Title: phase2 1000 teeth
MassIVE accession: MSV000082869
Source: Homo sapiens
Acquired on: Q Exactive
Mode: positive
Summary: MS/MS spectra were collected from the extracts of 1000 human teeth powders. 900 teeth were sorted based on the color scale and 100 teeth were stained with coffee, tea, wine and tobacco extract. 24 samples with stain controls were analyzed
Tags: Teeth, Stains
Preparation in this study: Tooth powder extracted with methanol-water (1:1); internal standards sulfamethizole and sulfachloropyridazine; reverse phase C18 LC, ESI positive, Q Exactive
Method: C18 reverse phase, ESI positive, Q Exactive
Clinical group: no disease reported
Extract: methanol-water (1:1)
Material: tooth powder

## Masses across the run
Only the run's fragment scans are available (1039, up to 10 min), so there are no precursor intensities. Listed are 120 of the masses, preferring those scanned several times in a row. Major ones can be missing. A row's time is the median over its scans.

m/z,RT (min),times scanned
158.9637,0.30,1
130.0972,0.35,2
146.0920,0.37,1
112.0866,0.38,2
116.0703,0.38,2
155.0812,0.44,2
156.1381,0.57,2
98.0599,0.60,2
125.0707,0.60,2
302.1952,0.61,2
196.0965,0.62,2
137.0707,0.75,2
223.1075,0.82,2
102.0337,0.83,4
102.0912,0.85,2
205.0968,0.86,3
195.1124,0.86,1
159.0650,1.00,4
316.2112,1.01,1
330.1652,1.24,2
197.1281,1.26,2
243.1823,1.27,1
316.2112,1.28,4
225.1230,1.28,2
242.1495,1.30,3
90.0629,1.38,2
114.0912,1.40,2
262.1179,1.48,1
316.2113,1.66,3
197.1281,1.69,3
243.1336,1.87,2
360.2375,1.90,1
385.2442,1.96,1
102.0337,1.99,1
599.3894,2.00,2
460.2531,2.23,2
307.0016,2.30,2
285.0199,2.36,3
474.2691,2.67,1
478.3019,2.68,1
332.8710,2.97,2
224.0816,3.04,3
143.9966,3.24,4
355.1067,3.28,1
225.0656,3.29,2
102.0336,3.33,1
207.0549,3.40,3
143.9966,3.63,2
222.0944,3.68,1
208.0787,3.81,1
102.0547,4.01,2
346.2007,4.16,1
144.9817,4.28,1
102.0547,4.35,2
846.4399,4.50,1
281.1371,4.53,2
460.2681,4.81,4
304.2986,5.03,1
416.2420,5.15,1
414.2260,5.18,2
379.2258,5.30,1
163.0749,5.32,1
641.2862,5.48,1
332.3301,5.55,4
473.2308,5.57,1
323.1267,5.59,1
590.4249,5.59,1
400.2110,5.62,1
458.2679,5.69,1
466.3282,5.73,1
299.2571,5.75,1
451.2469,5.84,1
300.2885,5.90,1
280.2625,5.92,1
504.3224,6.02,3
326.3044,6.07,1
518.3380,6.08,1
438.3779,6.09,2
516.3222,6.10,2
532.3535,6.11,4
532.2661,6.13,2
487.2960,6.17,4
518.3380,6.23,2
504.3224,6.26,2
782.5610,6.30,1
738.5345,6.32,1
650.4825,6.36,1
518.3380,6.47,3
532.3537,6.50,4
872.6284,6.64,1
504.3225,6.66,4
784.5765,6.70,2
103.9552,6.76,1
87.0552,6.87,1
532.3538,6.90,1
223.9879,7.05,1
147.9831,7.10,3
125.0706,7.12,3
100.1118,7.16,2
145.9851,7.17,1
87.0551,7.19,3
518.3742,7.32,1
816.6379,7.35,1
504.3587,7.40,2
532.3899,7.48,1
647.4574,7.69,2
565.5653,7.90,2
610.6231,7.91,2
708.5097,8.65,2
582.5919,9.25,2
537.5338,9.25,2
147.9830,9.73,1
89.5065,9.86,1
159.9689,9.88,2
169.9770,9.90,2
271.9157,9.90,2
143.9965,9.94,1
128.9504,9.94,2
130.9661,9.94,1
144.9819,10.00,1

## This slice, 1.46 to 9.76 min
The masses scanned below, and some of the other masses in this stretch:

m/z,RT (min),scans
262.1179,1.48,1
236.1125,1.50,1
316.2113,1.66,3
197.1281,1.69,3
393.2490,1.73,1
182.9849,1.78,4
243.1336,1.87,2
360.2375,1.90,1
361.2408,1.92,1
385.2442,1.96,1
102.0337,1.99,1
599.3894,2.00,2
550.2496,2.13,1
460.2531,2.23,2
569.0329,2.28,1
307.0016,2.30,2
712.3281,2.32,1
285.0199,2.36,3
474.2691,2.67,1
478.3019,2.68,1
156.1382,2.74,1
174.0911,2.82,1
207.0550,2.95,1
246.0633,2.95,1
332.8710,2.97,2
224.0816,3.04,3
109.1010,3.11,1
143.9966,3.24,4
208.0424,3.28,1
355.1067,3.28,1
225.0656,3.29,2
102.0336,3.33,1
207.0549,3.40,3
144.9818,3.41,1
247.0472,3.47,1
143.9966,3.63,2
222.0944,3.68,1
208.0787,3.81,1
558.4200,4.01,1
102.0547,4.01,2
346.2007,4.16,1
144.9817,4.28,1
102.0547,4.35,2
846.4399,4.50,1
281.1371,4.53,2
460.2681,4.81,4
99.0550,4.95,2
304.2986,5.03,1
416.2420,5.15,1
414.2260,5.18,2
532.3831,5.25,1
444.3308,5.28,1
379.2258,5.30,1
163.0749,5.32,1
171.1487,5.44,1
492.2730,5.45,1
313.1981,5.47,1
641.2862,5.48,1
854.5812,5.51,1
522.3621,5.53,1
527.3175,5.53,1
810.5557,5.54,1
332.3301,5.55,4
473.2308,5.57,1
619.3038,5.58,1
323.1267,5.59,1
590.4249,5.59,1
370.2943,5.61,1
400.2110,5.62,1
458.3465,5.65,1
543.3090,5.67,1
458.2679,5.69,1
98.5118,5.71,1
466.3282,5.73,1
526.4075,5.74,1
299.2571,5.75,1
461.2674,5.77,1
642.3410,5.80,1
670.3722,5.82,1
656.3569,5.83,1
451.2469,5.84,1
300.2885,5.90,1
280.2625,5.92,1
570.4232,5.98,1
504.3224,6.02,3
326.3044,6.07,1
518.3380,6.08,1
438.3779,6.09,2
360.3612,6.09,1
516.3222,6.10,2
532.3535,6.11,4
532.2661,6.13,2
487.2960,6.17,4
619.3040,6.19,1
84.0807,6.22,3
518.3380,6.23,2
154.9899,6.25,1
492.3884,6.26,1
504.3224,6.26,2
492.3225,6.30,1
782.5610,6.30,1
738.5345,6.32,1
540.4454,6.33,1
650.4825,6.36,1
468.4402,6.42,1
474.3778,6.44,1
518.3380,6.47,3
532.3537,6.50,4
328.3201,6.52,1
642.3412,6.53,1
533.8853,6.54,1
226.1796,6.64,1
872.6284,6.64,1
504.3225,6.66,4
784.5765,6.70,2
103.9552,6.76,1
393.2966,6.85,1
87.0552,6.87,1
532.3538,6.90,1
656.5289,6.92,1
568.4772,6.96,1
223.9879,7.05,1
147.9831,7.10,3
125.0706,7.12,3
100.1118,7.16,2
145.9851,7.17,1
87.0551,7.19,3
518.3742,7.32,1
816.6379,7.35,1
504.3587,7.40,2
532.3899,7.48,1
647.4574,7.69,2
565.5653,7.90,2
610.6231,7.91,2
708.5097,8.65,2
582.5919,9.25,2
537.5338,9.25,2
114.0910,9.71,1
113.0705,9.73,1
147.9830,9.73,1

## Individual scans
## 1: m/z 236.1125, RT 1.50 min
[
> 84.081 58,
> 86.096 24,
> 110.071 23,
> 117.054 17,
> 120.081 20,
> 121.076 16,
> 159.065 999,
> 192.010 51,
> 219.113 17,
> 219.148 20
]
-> Likely triacetin, CC(=O)OCC(COC(C)=O)OC(C)=O (C9H14O6, [M+NH4]+). Confidence 0.88.
Peaks:
  159.065 C7H11O4+ loss of C2H7NO2
Chance of each structure for C9H14O6 [M+NH4]+:
  triacetin, CC(=O)OCC(COC(C)=O)OC(C)=O, p=88%
  something else, p=12%

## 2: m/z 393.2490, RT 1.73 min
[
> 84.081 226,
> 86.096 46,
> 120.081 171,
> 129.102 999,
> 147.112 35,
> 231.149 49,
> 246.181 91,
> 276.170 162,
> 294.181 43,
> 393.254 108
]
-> [M+H]+ of C20H32N4O4; probably Phe-Lys-Val, CC(C)C(NC(=O)C(CCCCN)NC(=O)C(N)Cc1ccccc1)C(=O)O or a near isomer. Confidence 0.72. Class: Polypeptides.
Peaks:
  393.254 C20H33N4O4+ (precursor)
  294.181 C15H24N3O3+ loss of C5H9NO
  276.170 C15H22N3O2+
  246.181 C11H24N3O3+
  231.149 C14H19N2O+
  129.102 C6H13N2O+
  120.081 C8H10N+
  86.096 C5H12N+
  84.081 C5H10N+

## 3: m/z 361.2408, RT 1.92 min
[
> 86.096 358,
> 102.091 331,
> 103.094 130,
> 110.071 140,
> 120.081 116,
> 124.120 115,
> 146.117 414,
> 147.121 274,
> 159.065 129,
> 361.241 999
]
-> Likely formula C18H33NO6 ([M+H]+, ion C18H34NO6+). The selected precursor is its M+1 isotope peak. Confidence 0.84.

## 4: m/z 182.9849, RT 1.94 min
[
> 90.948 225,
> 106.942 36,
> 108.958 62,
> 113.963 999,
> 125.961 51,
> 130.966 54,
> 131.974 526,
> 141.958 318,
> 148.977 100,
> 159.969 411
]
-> Reads as iron adduct ion (FeC5H7N2O2+). Confidence 0.91.

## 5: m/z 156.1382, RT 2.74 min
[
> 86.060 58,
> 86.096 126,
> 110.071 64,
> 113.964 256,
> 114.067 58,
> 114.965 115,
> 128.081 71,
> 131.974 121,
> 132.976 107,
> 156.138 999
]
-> Best ion formula, uncertain: C9H18NO+.

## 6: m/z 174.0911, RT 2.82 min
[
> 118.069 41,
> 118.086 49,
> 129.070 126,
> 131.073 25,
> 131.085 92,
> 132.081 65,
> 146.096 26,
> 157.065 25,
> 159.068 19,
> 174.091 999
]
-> Likely formula C11H11NO ([M+H]+, ion C11H12NO+). Confidence 0.73.
Peaks:
  174.091 C11H12NO+ (precursor)
  159.068 C10H9NO+•
  157.065 C11H9O+ loss of NH3
  146.096 C10H12N+ loss of CO
  132.081 C9H10N+ loss of C2H2O
  131.085 C10H11+ loss of HNCO
  129.070 C10H9+ loss of CH3NO

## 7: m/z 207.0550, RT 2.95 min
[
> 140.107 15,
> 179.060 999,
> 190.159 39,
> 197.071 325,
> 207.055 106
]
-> [M+H-H2O]+ of C13H8N2O2; best candidate, uncertain: phenazine-1-carboxylic acid, O=C(O)c1cccc2nc3ccccc3nc12. Confidence 0.68. Class: Diazanaphthalenes.
Peaks:
  207.055 C13H7N2O+ (precursor)
  179.060 C12H7N2+ loss of CO
Chance of each structure for C13H8N2O2 [M+H-H2O]+:
  phenazine-1-carboxylic acid, O=C(O)c1cccc2nc3ccccc3nc12, p=68%
  something else, p=32%

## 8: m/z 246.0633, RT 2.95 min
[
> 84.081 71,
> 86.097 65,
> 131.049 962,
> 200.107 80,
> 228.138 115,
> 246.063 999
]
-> Likely phenazine-1-carboxamide, NC(=O)c1cccc2nc3ccccc3nc12 (C13H9N3O, [M+Na]+). Confidence 0.80. Class: Diazanaphthalenes. Another ion of the same compound would help confirm this.
Peaks:
  246.063 C13H9N3NaO+ (precursor)
  131.049 C9H7O+

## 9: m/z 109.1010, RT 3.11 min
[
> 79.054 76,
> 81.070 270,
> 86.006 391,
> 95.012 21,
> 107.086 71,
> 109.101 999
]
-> Composition C8H13+; not identified further.

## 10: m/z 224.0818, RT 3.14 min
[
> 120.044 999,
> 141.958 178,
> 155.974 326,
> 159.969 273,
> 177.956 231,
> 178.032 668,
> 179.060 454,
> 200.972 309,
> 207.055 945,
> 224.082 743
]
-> [M+H]+ of C13H9N3O; best candidate, uncertain: phenazine-1-carboxamide, NC(=O)c1cccc2nc3ccccc3nc12. This scan alone may not settle the call. Confidence 0.61.
Peaks:
  224.082 C13H10N3O+ (precursor)
  207.055 C13H7N2O+ loss of NH3
  179.060 C12H7N2+ loss of CH3NO
  120.044 C7H6NO+
Chance of each structure for C13H9N3O [M+H]+:
  phenazine-1-carboxamide, NC(=O)c1cccc2nc3ccccc3nc12, p=61%
  something else, p=39%

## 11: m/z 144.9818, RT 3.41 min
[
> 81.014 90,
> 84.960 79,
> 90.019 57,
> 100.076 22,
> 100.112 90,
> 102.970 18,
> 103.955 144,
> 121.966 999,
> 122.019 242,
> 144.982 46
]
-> Likely inorganic or metal-containing ion. Confidence 0.80.

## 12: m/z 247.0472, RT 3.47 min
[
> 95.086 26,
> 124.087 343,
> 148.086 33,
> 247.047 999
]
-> Composition C13H8N2NaO2+; not identified further. Another ion of the same compound would help confirm this.

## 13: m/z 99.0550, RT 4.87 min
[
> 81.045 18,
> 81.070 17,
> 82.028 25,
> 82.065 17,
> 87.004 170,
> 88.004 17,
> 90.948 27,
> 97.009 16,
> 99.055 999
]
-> Likely formula C4H6N2O ([M+H]+, ion C4H7N2O+).

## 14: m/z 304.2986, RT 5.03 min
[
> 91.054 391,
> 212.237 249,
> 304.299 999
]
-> Benzododecinium, CCCCCCCCCCCC[N+](C)(C)Cc1ccccc1 or a close isomer (C21H38N, [M]+). Confidence 0.97. Class: Benzene and substituted derivatives.
Peaks:
  304.299 C21H38N+ (precursor)
  212.237 C14H30N+ loss of C7H8
  91.054 C7H7+

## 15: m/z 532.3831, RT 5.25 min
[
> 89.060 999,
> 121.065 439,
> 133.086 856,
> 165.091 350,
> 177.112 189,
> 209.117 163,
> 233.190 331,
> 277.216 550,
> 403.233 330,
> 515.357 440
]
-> Likely CC(C)(C)CC(C)(C)c1ccc(OCCOCCOCCOCCOCCOCCOCCO)cc1 (C28H50O8, [M+NH4]+). Confidence 0.78. Class: Benzene and substituted derivatives.
Peaks:
  515.357 C28H51O8+ loss of NH3
  403.233 C20H35O8+
  277.216 C18H29O2+
  233.190 C16H25O+
  209.117 C12H17O3+
  165.091 C10H13O2+
  121.065 C8H9O+
Chance of each structure for C28H50O8 [M+NH4]+:
  CC(C)(C)CC(C)(C)c1ccc(OCCOCCOCCOCCOCCOCCOCCO)cc1, p=78%
  something else, p=22%

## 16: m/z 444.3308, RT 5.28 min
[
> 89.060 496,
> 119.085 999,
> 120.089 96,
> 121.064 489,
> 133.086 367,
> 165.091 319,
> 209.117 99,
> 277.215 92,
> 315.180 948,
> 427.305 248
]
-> Likely CC(C)(C)CC(C)(C)c1ccc(OCCOCCOCCOCCOCCO)cc1 (C24H42O6, [M+NH4]+). Confidence 0.75. Class: Benzene and substituted derivatives.
Peaks:
  427.305 C24H43O6+ loss of NH3
  315.180 C16H27O6+
  209.117 C12H17O3+
  165.091 C10H13O2+
  121.064 C8H9O+
  119.085 C9H11+
Chance of each structure for C24H42O6 [M+NH4]+:
  CC(C)(C)CC(C)(C)c1ccc(OCCOCCOCCOCCOCCO)cc1, p=75%
  something else, p=25%

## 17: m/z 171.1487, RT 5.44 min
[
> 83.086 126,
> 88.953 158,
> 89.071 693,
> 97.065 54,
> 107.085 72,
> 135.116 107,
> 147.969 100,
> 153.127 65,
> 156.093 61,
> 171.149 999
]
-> Likely formula C9H18N2O ([M+H]+, ion C9H19N2O+). Confidence 0.90.
Peaks:
  171.149 C9H19N2O+ (precursor)
  107.085 C8H11+
  97.065 C6H9O+ loss of C3H10N2
  89.071 C3H9N2O+ loss of C6H10
  83.086 C6H11+ loss of C3H8N2O
Chance of each structure for C9H18N2O [M+H]+:
  2-amino-N-cyclohexylpropanamide, CC(N)C(=O)NC1CCCCC1, p=13%
  1-Cyclohexyl-3-ethylurea, CCNC(=O)NC1CCCCC1, p=6%
  something else, p=81%

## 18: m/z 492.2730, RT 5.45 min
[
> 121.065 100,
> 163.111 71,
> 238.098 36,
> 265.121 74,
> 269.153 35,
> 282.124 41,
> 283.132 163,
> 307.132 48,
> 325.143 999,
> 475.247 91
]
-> Best ion formula, uncertain: C30H38NO5+. Confidence 0.61.
Peaks:
  475.247 C30H35O5+ loss of NH3
  325.143 C20H21O4+
  307.132 C20H19O3+
  283.132 C18H19O3+
  265.121 C18H17O2+
  163.111 C11H15O+
  121.065 C8H9O+

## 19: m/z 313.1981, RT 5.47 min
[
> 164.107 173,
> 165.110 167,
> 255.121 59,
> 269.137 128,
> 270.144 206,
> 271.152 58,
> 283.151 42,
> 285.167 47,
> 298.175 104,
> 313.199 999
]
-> Best ion formula, uncertain: C20H26NO2+. The selected precursor is its M+1 isotope peak.

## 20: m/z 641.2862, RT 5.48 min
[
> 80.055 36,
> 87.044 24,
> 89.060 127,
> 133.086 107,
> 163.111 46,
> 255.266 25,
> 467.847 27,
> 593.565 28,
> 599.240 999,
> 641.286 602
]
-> Neutral losses: C3H6 to 599.240. By mass alone: 133.086 C6H13O3+, 89.060 C4H9O2+. Tentative formulas, best first: C37H41N2O8+ 0.15; C25H45N4O15+ 0.09. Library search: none.

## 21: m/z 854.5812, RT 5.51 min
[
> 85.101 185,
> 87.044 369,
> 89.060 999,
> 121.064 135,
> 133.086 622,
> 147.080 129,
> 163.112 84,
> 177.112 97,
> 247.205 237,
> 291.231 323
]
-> [M+NH4]+ of C43H80O15; a weak lead is CCCCCCCCCc1ccc(OCCOCCOCCOCCOCCOCCOCCOCCOCCOCCOCCOCCOCCOCCO)cc1 or something close to it. Confidence 0.52.
Peaks:
  291.231 C19H31O2+
  247.205 C17H27O+
  177.112 C8H17O4+
  163.112 C11H15O+
  147.080 C10H11O+
  133.086 C6H13O3+
  121.064 C8H9O+
  89.060 C4H9O2+
  87.044 C4H7O2+
  85.101 C6H13+
Chance of each structure for C43H80O15 [M+NH4]+:
  CCCCCCCCCc1ccc(OCCOCCOCCOCCOCCOCCOCCOCCOCCOCCOCCOCCOCCOCCO)cc1, p=33%
  CCC(C)CCC(CC)c1ccc(OCCOCCOCCOCCOCCOCCOCCOCCOCCOCCOCCOCCOCCOCCO)cc1, p=6%
  CCCCCCC(C)(C)c1ccc(OCCOCCOCCOCCOCCOCCOCCOCCOCCOCCOCCOCCOCCOCCO)cc1, p=4%
  something else, p=57%

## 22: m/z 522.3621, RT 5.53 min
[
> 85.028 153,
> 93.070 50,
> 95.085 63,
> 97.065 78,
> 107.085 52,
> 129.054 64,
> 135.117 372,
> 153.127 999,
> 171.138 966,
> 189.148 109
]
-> [M+NH4]+ of C26H48O9; probably Rha-C10-C10, CCCCCCCC(CC(=O)O)OC(=O)CC(CCCCCCC)OC1OC(C)C(O)C(O)C1O or a near isomer. Confidence 0.76. Class: Fatty Acyls.
Peaks:
  189.148 C10H21O3+
  171.138 C10H19O2+
  153.127 C10H17O+
  135.117 C10H15+
  129.054 C6H9O3+
  107.085 C8H11+
  97.065 C6H9O+
  95.085 C7H11+
  93.070 C7H9+
  85.028 C4H5O2+

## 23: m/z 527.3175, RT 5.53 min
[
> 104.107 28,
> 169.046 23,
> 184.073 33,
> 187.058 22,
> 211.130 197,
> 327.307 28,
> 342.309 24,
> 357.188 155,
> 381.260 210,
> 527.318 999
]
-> Comes out with scan 22, and the two masses fit one molecule, C26H48O9, as [M+NH4]+ there and [M+Na]+ here. [M+Na]+ of C26H48O9; probably Rha-C10-C10, CCCCCCCC(CC(=O)O)OC(=O)CC(CCCCCCC)OC1OC(C)C(O)C(O)C1O or a near isomer. Confidence 0.78. Class: Fatty Acyls.
Peaks:
  527.318 C26H48NaO9+ (precursor)
  381.260 C20H38NaO5+
  357.188 C16H30NaO7+
  211.130 C10H20NaO3+
  187.058 C6H12NaO5+
  169.046 C6H10NaO4+

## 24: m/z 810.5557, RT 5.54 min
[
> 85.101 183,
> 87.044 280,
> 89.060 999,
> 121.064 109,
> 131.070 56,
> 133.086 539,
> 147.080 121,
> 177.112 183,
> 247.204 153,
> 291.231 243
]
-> [M+NH4]+ of C41H76O14; a weak lead is CCCCCCCCCc1ccc(OCCOCCOCCOCCOCCOCCOCCOCCOCCOCCOCCOCCOCCO)cc1 or something close to it. Confidence 0.52.
Peaks:
  291.231 C19H31O2+
  177.112 C8H17O4+
  147.080 C10H11O+
  133.086 C6H13O3+
  131.070 C6H11O3+
  121.064 C8H9O+
  89.060 C4H9O2+
  87.044 C4H7O2+
  85.101 C6H13+
Chance of each structure for C41H76O14 [M+NH4]+:
  CCCCCCCCCc1ccc(OCCOCCOCCOCCOCCOCCOCCOCCOCCOCCOCCOCCOCCO)cc1, p=23%
  CCCCCCC(C)(C)c1ccc(OCCOCCOCCOCCOCCOCCOCCOCCOCCOCCOCCOCCOCCO)cc1, p=5%
  CCC(C)CCC(CC)c1ccc(OCCOCCOCCOCCOCCOCCOCCOCCOCCOCCOCCOCCOCCO)cc1, p=5%
  CCCCCC(C)(CC)c1ccc(OCCOCCOCCOCCOCCOCCOCCOCCOCCOCCOCCOCCOCCO)cc1, p=3%
  something else, p=64%

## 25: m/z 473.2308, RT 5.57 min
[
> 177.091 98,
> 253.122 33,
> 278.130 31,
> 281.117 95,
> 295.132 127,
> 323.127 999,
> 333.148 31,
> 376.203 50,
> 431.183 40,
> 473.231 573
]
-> Likely formula C28H34O5 ([M+Na]+, ion C28H34NaO5+). Another ion of the same compound would help confirm this. Confidence 0.78.
Peaks:
  473.231 C28H34NaO5+ (precursor)
  323.127 C20H19O4+
  295.132 C19H19O3+
  281.117 C18H17O3+
  177.091 C11H13O2+

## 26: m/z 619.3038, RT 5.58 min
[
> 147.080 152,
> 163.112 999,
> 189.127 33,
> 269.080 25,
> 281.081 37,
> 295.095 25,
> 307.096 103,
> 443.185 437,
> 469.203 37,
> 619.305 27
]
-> Tentative formulas, best first: C40H43O6+ 0.57. If right, neutral C40H42O6, [M+H]+. Assuming C40H43O6+: assigned ions: 443.185 C28H27O5+, 307.096 C19H15O4+, 163.112 C11H15O+, 147.080 C10H11O+. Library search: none.

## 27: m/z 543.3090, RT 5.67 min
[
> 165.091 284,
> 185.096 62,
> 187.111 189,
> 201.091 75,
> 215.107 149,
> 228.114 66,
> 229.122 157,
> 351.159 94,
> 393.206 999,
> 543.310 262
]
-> Tentative formulas, best first: C35H43O5+ 0.77. Assuming C35H43O5+: assigned product ions: 393.206 C25H29O4+, 351.159 C22H23O4+, 229.122 C15H17O2+, 215.107 C14H15O2+, 201.091 C13H13O2+, 187.111 C13H15O+, 185.096 C13H13O+, 165.091 C10H13O2+. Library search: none.

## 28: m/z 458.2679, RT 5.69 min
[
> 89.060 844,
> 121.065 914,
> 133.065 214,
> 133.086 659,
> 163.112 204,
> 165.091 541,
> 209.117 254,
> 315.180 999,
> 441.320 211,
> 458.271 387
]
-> By mass alone: 165.091 C10H13O2+, 163.112 C11H15O+, 133.086 C6H13O3+, 121.065 C8H9O+, 89.060 C4H9O2+. No confident formula. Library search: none.

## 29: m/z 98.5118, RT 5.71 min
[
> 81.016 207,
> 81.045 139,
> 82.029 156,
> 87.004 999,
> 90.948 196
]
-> No confident formula. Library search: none.

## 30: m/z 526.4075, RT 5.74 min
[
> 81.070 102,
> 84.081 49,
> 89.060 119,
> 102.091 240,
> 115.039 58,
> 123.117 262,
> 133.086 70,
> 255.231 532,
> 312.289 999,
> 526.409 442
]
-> Tentative formulas, best first: C30H56NO6+ 0.52. Assuming C30H56NO6+: fragment formulas: 312.289 C19H38NO2+, 255.231 C16H31O2+, 123.117 C9H15+, 115.039 C5H7O3+, 81.070 C6H9+. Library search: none.

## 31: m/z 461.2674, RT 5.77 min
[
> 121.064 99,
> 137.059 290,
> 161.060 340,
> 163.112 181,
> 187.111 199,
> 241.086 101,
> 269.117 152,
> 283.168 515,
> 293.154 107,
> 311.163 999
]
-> Tentative formulas, best first: C30H37O4+ 0.84. Assuming C30H37O4+: assigned ions: 311.163 C20H23O3+, 293.154 C20H21O2+, 283.168 C19H23O2+, 269.117 C17H17O3+, 241.086 C15H13O3+, 187.111 C13H15O+, 163.112 C11H15O+, 161.060 C10H9O2+, 137.059 C8H9O2+, 121.064 C8H9O+. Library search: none.

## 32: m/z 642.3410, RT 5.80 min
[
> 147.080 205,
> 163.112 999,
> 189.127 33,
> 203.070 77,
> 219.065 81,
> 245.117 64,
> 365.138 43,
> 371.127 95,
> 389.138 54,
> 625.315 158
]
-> Neutral losses: NH3 to 625.315. Tentative formulas, best first: C39H48NO7+ 0.81; C31H52N3O9S+ 0.18. Assuming C39H48NO7+: fragments: 625.315 C39H45O7+, 389.138 C24H21O5+, 371.127 C24H19O4+, 365.138 C22H21O5+, 245.117 C15H17O3+, 219.065 C12H11O4+, 203.070 C12H11O3+, 163.112 C11H15O+, 147.080 C10H11O+. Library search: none.

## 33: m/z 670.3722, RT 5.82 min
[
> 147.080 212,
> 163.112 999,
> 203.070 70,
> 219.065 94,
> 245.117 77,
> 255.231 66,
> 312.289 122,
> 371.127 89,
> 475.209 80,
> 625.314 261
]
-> Neutral losses: C2H7N to 625.314. Tentative formulas, best first: C41H52NO7+ 0.52. If right, neutral C41H51NO7, [M+H]+. Assuming C41H52NO7+: fragments: 625.314 C39H45O7+, 371.127 C24H19O4+, 312.289 C19H38NO2+, 255.231 C16H31O2+, 245.117 C15H17O3+, 219.065 C12H11O4+, 203.070 C12H11O3+, 163.112 C11H15O+, 147.080 C10H11O+. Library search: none.

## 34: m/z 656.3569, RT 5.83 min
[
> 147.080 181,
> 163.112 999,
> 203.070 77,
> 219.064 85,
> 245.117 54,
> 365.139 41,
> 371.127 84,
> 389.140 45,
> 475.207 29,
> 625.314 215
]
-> Neutral losses: CH5N to 625.314. By mass alone: 163.112 C11H15O+. No confident formula. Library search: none.

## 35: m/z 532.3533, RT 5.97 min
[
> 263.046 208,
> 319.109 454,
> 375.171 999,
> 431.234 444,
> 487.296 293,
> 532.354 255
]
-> Neutral losses: C2H7N to 487.296. Tentative formulas, best first: C31H51NO4P+ 0.41. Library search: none.

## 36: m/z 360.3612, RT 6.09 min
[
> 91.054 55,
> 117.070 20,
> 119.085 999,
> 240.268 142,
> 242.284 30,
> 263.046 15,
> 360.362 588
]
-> [M]+ of C25H46N; a weak lead is (4-ethylphenyl)methyl-dimethyl-tetradecylazanium, CCCCCCCCCCCCCC[N+](C)(C)Cc1ccc(CC)cc1 or something close to it. Confidence 0.62. Class: Benzene and substituted derivatives.
Peaks:
  360.362 C25H46N+ (precursor)
  240.268 C16H34N+
  119.085 C9H11+
  91.054 C7H7+

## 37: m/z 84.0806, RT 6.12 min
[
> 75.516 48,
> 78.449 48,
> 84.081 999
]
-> Composition C5H10N+; not identified further. This scan alone may not settle the call.

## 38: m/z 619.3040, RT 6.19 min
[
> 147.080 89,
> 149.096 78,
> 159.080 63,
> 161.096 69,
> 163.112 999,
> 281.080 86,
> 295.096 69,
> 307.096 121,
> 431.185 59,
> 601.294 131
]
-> Neutral losses: H2O to 601.294. Tentative formulas, best first: C40H43O6+ 0.89. If right, neutral C40H42O6, [M+H]+. Assuming C40H43O6+: peaks explained: 601.294 C40H41O5+, 431.185 C27H27O5+, 307.096 C19H15O4+, 295.096 C18H15O4+, 281.080 C17H13O4+, 163.112 C11H15O+, 161.096 C11H13O+, 159.080 C11H11O+, 149.096 C10H13O+, 147.080 C10H11O+. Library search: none.

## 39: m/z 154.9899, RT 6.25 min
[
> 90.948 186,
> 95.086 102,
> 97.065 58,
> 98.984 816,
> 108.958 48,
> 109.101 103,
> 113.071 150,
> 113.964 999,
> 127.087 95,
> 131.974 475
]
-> Likely inorganic or metal-containing ion. Confidence 0.80.

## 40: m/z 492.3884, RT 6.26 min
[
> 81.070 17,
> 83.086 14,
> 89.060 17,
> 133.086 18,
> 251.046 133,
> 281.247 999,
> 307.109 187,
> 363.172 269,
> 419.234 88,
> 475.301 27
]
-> Best ion formula, uncertain: C26H54NO7+. Much of the strong signal is not assigned to this ion.

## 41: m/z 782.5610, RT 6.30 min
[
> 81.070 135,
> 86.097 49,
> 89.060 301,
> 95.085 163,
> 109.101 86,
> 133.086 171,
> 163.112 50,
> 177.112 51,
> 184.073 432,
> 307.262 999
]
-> By mass alone: 163.112 C11H15O+, 133.086 C6H13O3+, 109.101 C8H13+, 95.085 C7H11+, 89.060 C4H9O2+, 81.070 C6H9+. No confident formula. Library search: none.

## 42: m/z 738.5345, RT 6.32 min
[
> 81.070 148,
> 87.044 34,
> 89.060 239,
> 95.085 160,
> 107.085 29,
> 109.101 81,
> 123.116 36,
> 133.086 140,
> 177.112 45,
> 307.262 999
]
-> [M+NH4]+ of C38H72O12; a weak lead is CCCCCC=CCC=CCCCCCCCC(=O)OCCOCCOCCOCCOCCOCCOCCOCCOCCOCCO or something close to it. Confidence 0.66.
Peaks:
  307.262 C20H35O2+
  177.112 C8H17O4+
  133.086 C6H13O3+
  109.101 C8H13+
  95.085 C7H11+
  89.060 C4H9O2+
  81.070 C6H9+

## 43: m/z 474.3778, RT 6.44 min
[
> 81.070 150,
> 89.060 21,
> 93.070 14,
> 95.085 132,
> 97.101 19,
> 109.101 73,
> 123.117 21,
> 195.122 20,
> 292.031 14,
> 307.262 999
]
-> Likely formula C26H48O6 ([M+NH4]+, ion C26H52NO6+). Much of the strong signal is not assigned to this ion.

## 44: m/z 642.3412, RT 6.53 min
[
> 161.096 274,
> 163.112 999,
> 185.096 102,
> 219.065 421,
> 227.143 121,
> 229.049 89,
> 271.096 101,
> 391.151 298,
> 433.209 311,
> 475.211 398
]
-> Best ion formula, uncertain: C39H48NO7+. Confidence 0.65.
Peaks:
  475.211 C29H31O6+
  433.209 C23H31NO7+•
  271.096 C16H15O4+
  229.049 C13H9O4+
  227.143 C16H19O+
  219.065 C12H11O4+
  185.096 C13H13O+
  163.112 C11H15O+
  161.096 C11H13O+

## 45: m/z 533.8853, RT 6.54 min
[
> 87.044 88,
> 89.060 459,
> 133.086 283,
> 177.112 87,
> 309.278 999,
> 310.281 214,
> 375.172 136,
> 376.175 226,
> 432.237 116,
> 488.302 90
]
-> By mass alone: 133.086 C6H13O3+, 89.060 C4H9O2+, 87.044 C4H7O2+. No confident formula. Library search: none.

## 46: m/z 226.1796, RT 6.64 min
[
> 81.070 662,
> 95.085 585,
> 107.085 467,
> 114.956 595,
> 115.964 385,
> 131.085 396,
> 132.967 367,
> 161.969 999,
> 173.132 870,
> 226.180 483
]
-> Best ion formula, uncertain: C13H24NO2+. Confidence 0.88.
Peaks:
  226.180 C13H24NO2+ (precursor)
  173.132 C13H17+ loss of 2 H2O + NH3
  131.085 C10H11+
  107.085 C8H11+
  95.085 C7H11+
  81.070 C6H9+

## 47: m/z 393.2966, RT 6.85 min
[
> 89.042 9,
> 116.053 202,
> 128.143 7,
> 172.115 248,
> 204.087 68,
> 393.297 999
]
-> Best ion formula, uncertain: C22H42NaO4+. This scan alone may not settle the call.

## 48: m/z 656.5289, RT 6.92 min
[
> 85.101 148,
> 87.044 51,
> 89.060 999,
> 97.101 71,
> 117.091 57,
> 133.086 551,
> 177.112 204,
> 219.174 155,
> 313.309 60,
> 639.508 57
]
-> [M+NH4]+ of C34H70O10; a weak lead is CCCCCCCCCCCCCCCCOCCOCCOCCOCCOCCOCCOCCOCCOCCO or something close to it. Confidence 0.67. Class: Organooxygen compounds.
Peaks:
  313.309 C20H41O2+
  219.174 C15H23O+
  117.091 C6H13O2+
  97.101 C7H13+
  87.044 C4H7O2+
  85.101 C6H13+

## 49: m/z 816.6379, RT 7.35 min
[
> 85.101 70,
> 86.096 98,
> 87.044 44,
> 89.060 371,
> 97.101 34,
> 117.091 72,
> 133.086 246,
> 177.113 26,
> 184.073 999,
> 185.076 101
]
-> By mass alone: 133.086 C6H13O3+, 117.091 C6H13O2+, 89.060 C4H9O2+, 86.096 C5H12N+, 85.101 C6H13+. No confident formula. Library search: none.

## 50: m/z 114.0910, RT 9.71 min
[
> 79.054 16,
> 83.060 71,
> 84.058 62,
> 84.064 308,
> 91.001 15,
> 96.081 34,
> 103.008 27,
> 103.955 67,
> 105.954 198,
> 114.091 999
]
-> Composition C6H12NO+; not identified further.

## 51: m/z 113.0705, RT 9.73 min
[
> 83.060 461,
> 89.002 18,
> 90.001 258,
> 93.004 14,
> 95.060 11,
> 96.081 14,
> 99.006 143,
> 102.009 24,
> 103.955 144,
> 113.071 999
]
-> Likely formula C5H8N2O ([M+H]+, ion C5H9N2O+).

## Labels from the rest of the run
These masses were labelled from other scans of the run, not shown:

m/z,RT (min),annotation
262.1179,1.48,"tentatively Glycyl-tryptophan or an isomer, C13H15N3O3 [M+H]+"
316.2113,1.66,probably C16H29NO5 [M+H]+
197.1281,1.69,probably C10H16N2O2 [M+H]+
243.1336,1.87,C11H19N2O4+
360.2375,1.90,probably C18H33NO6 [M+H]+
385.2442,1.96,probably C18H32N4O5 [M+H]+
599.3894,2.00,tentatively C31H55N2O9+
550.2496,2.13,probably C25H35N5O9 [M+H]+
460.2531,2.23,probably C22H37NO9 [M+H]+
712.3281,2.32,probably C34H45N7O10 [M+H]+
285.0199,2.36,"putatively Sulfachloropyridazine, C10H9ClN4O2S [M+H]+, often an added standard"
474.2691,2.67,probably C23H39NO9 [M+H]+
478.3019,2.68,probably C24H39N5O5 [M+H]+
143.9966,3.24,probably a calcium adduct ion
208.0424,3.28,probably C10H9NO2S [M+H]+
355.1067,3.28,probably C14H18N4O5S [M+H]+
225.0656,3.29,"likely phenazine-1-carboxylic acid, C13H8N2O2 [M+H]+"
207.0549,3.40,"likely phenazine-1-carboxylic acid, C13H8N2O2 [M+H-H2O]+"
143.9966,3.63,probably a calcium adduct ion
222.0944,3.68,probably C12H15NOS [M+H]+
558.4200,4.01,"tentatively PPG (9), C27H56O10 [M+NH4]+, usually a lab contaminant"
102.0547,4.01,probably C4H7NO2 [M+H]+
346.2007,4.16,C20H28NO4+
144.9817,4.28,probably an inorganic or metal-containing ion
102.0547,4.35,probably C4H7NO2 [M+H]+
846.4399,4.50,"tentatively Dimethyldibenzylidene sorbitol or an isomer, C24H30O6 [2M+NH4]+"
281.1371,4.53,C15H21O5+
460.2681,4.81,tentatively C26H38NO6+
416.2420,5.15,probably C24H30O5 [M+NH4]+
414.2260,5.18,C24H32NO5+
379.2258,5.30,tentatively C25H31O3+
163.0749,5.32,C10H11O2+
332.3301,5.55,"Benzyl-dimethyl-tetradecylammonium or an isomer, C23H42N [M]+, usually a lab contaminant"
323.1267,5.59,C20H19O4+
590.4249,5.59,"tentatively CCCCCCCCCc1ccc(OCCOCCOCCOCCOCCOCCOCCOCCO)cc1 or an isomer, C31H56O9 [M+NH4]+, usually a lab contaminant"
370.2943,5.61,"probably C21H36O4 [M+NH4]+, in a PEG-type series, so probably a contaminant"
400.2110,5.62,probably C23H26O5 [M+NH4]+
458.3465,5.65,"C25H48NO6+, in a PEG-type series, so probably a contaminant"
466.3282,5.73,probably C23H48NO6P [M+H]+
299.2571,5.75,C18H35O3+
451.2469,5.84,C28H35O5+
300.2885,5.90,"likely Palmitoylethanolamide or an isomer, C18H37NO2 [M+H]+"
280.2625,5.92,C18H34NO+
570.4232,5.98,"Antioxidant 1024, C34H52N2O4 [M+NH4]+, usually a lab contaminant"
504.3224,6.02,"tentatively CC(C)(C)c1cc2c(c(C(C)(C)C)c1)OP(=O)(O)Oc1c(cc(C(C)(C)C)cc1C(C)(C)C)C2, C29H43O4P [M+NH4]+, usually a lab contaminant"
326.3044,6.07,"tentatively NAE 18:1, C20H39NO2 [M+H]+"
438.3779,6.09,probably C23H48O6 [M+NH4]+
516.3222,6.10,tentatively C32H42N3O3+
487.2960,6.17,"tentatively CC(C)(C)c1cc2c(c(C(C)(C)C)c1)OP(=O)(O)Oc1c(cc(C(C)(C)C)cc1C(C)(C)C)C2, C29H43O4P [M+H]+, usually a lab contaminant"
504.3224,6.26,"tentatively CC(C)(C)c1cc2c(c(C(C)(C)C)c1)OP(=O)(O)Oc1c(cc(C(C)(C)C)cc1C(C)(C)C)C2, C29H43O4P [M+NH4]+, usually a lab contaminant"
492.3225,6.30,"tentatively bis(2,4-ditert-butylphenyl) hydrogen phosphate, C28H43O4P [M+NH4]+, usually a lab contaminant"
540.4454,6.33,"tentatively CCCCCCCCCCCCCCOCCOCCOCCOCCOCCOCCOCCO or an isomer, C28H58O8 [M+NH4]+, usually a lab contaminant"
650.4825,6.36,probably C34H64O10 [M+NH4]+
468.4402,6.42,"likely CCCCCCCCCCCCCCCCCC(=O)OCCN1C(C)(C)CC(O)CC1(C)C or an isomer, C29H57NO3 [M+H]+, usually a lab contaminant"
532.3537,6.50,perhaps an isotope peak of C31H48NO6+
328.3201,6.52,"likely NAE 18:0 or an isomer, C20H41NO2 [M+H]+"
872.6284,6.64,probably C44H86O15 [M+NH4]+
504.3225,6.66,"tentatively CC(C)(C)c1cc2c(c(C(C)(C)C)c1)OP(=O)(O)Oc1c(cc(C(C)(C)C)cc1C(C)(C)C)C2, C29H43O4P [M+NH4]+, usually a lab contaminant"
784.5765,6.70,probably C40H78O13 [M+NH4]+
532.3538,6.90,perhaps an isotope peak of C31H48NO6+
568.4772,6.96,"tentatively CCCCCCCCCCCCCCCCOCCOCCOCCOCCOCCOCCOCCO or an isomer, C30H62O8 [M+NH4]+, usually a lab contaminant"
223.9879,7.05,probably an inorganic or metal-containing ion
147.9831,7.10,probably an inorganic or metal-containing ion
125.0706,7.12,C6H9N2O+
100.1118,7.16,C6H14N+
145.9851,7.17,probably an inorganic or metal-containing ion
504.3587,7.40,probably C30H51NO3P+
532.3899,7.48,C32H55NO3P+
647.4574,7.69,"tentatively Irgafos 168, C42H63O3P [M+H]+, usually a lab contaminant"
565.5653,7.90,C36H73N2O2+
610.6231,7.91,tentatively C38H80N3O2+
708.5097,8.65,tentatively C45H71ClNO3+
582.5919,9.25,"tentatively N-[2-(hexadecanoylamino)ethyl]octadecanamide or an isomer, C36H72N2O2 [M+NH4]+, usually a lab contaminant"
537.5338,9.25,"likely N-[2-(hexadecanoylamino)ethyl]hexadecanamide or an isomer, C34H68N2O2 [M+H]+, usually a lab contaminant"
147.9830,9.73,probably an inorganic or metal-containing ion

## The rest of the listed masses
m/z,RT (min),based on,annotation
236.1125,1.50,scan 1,"likely triacetin, C9H14O6 [M+NH4]+"
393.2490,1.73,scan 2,"likely Phe-Lys-Val or an isomer, C20H32N4O4 [M+H]+"
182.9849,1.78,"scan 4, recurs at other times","probably an iron adduct ion (perhaps background, or a peak's tail)"
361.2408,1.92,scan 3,perhaps an isotope peak of C18H34NO6+
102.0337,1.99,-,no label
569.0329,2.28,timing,"probably [2M+H]+ of the molecule that gives 285.0199 (putatively Sulfachloropyridazine), often an added standard"
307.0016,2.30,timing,"probably [M+Na]+ of the molecule that gives 285.0199 (putatively Sulfachloropyridazine), often an added standard"
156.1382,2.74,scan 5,tentatively C9H18NO+
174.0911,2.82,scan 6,probably C11H11NO [M+H]+
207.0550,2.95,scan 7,"tentatively phenazine-1-carboxylic acid, C13H8N2O2 [M+H-H2O]+"
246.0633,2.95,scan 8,"likely phenazine-1-carboxamide, C13H9N3O [M+Na]+"
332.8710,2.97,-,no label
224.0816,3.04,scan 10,"tentatively phenazine-1-carboxamide, C13H9N3O [M+H]+"
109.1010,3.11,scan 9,probably C8H13+
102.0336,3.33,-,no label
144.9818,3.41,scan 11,probably an inorganic or metal-containing ion
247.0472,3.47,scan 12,probably C13H8N2NaO2+
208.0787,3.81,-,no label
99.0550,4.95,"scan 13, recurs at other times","probably C4H6N2O [M+H]+ (perhaps background, or a peak's tail)"
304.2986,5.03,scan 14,"Benzododecinium or an isomer, C21H38N [M]+, usually a lab contaminant"
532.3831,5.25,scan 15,"likely CC(C)(C)CC(C)(C)c1ccc(OCCOCCOCCOCCOCCOCCOCCO)cc1, C28H50O8 [M+NH4]+, usually a lab contaminant"
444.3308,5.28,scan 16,"likely CC(C)(C)CC(C)(C)c1ccc(OCCOCCOCCOCCOCCO)cc1, C24H42O6 [M+NH4]+, usually a lab contaminant"
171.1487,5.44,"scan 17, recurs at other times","probably C9H18N2O [M+H]+ (perhaps background, or a peak's tail)"
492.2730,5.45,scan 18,tentatively C30H38NO5+
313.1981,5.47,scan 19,perhaps an isotope peak of C20H26NO2+
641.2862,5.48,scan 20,no label
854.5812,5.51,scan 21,"tentatively CCCCCCCCCc1ccc(OCCOCCOCCOCCOCCOCCOCCOCCOCCOCCOCCOCCOCCOCCO)cc1 or an isomer, C43H80O15 [M+NH4]+, usually a lab contaminant"
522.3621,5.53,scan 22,"likely Rha-C10-C10 or an isomer, C26H48O9 [M+NH4]+"
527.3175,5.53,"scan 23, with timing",probably [M+Na]+ of the molecule that gives 522.3621 (likely Rha-C10-C10 or an isomer)
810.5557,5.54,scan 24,"tentatively CCCCCCCCCc1ccc(OCCOCCOCCOCCOCCOCCOCCOCCOCCOCCOCCOCCOCCO)cc1 or an isomer, C41H76O14 [M+NH4]+, usually a lab contaminant"
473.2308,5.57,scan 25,probably C28H34O5 [M+Na]+
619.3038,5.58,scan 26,no label
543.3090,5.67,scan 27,no label
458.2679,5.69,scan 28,no label
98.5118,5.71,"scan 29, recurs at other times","no label (perhaps background, or a peak's tail)"
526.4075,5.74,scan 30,no label
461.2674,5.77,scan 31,no label
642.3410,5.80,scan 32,no label
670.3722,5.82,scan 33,no label
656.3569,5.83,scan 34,no label
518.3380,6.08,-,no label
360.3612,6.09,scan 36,"tentatively (4-ethylphenyl)methyl-dimethyl-tetradecylazanium or an isomer, C25H46N [M]+, usually a lab contaminant"
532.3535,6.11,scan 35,no label
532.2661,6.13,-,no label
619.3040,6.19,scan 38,no label
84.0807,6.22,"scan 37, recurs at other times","probably C5H10N+ (perhaps background, or a peak's tail)"
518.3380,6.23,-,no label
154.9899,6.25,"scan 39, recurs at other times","probably an inorganic or metal-containing ion (perhaps background, or a peak's tail)"
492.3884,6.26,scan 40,tentatively C26H54NO7+ (the spectrum may be mixed)
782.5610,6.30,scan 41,no label
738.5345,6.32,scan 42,"tentatively CCCCCC=CCC=CCCCCCCCC(=O)OCCOCCOCCOCCOCCOCCOCCOCCOCCOCCO or an isomer, C38H72O12 [M+NH4]+, usually a lab contaminant"
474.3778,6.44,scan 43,probably C26H48O6 [M+NH4]+ (the spectrum may be mixed)
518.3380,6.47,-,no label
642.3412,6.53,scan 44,tentatively C39H48NO7+
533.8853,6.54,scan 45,no label
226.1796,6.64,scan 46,tentatively C13H24NO2+
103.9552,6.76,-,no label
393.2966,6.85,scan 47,tentatively C22H42NaO4+
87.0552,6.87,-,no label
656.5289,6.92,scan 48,"tentatively CCCCCCCCCCCCCCCCOCCOCCOCCOCCOCCOCCOCCOCCOCCO or an isomer, C34H70O10 [M+NH4]+, usually a lab contaminant"
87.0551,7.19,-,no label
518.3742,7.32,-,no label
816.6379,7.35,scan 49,no label
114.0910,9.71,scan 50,probably C6H12NO+
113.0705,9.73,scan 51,probably C5H8N2O [M+H]+

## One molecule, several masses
- At 2.36 min, 3 masses probably come from one molecule, putatively Sulfachloropyridazine (C10H9ClN4O2S), often an added standard: 285.0199 [M+H]+, 307.0016 [M+Na]+ and 569.0329 [2M+H]+.
- At 5.53 min, 2 masses probably come from one molecule, likely Rha-C10-C10 or an isomer (C26H48O9): 522.3621 [M+NH4]+ and 527.3175 [M+Na]+.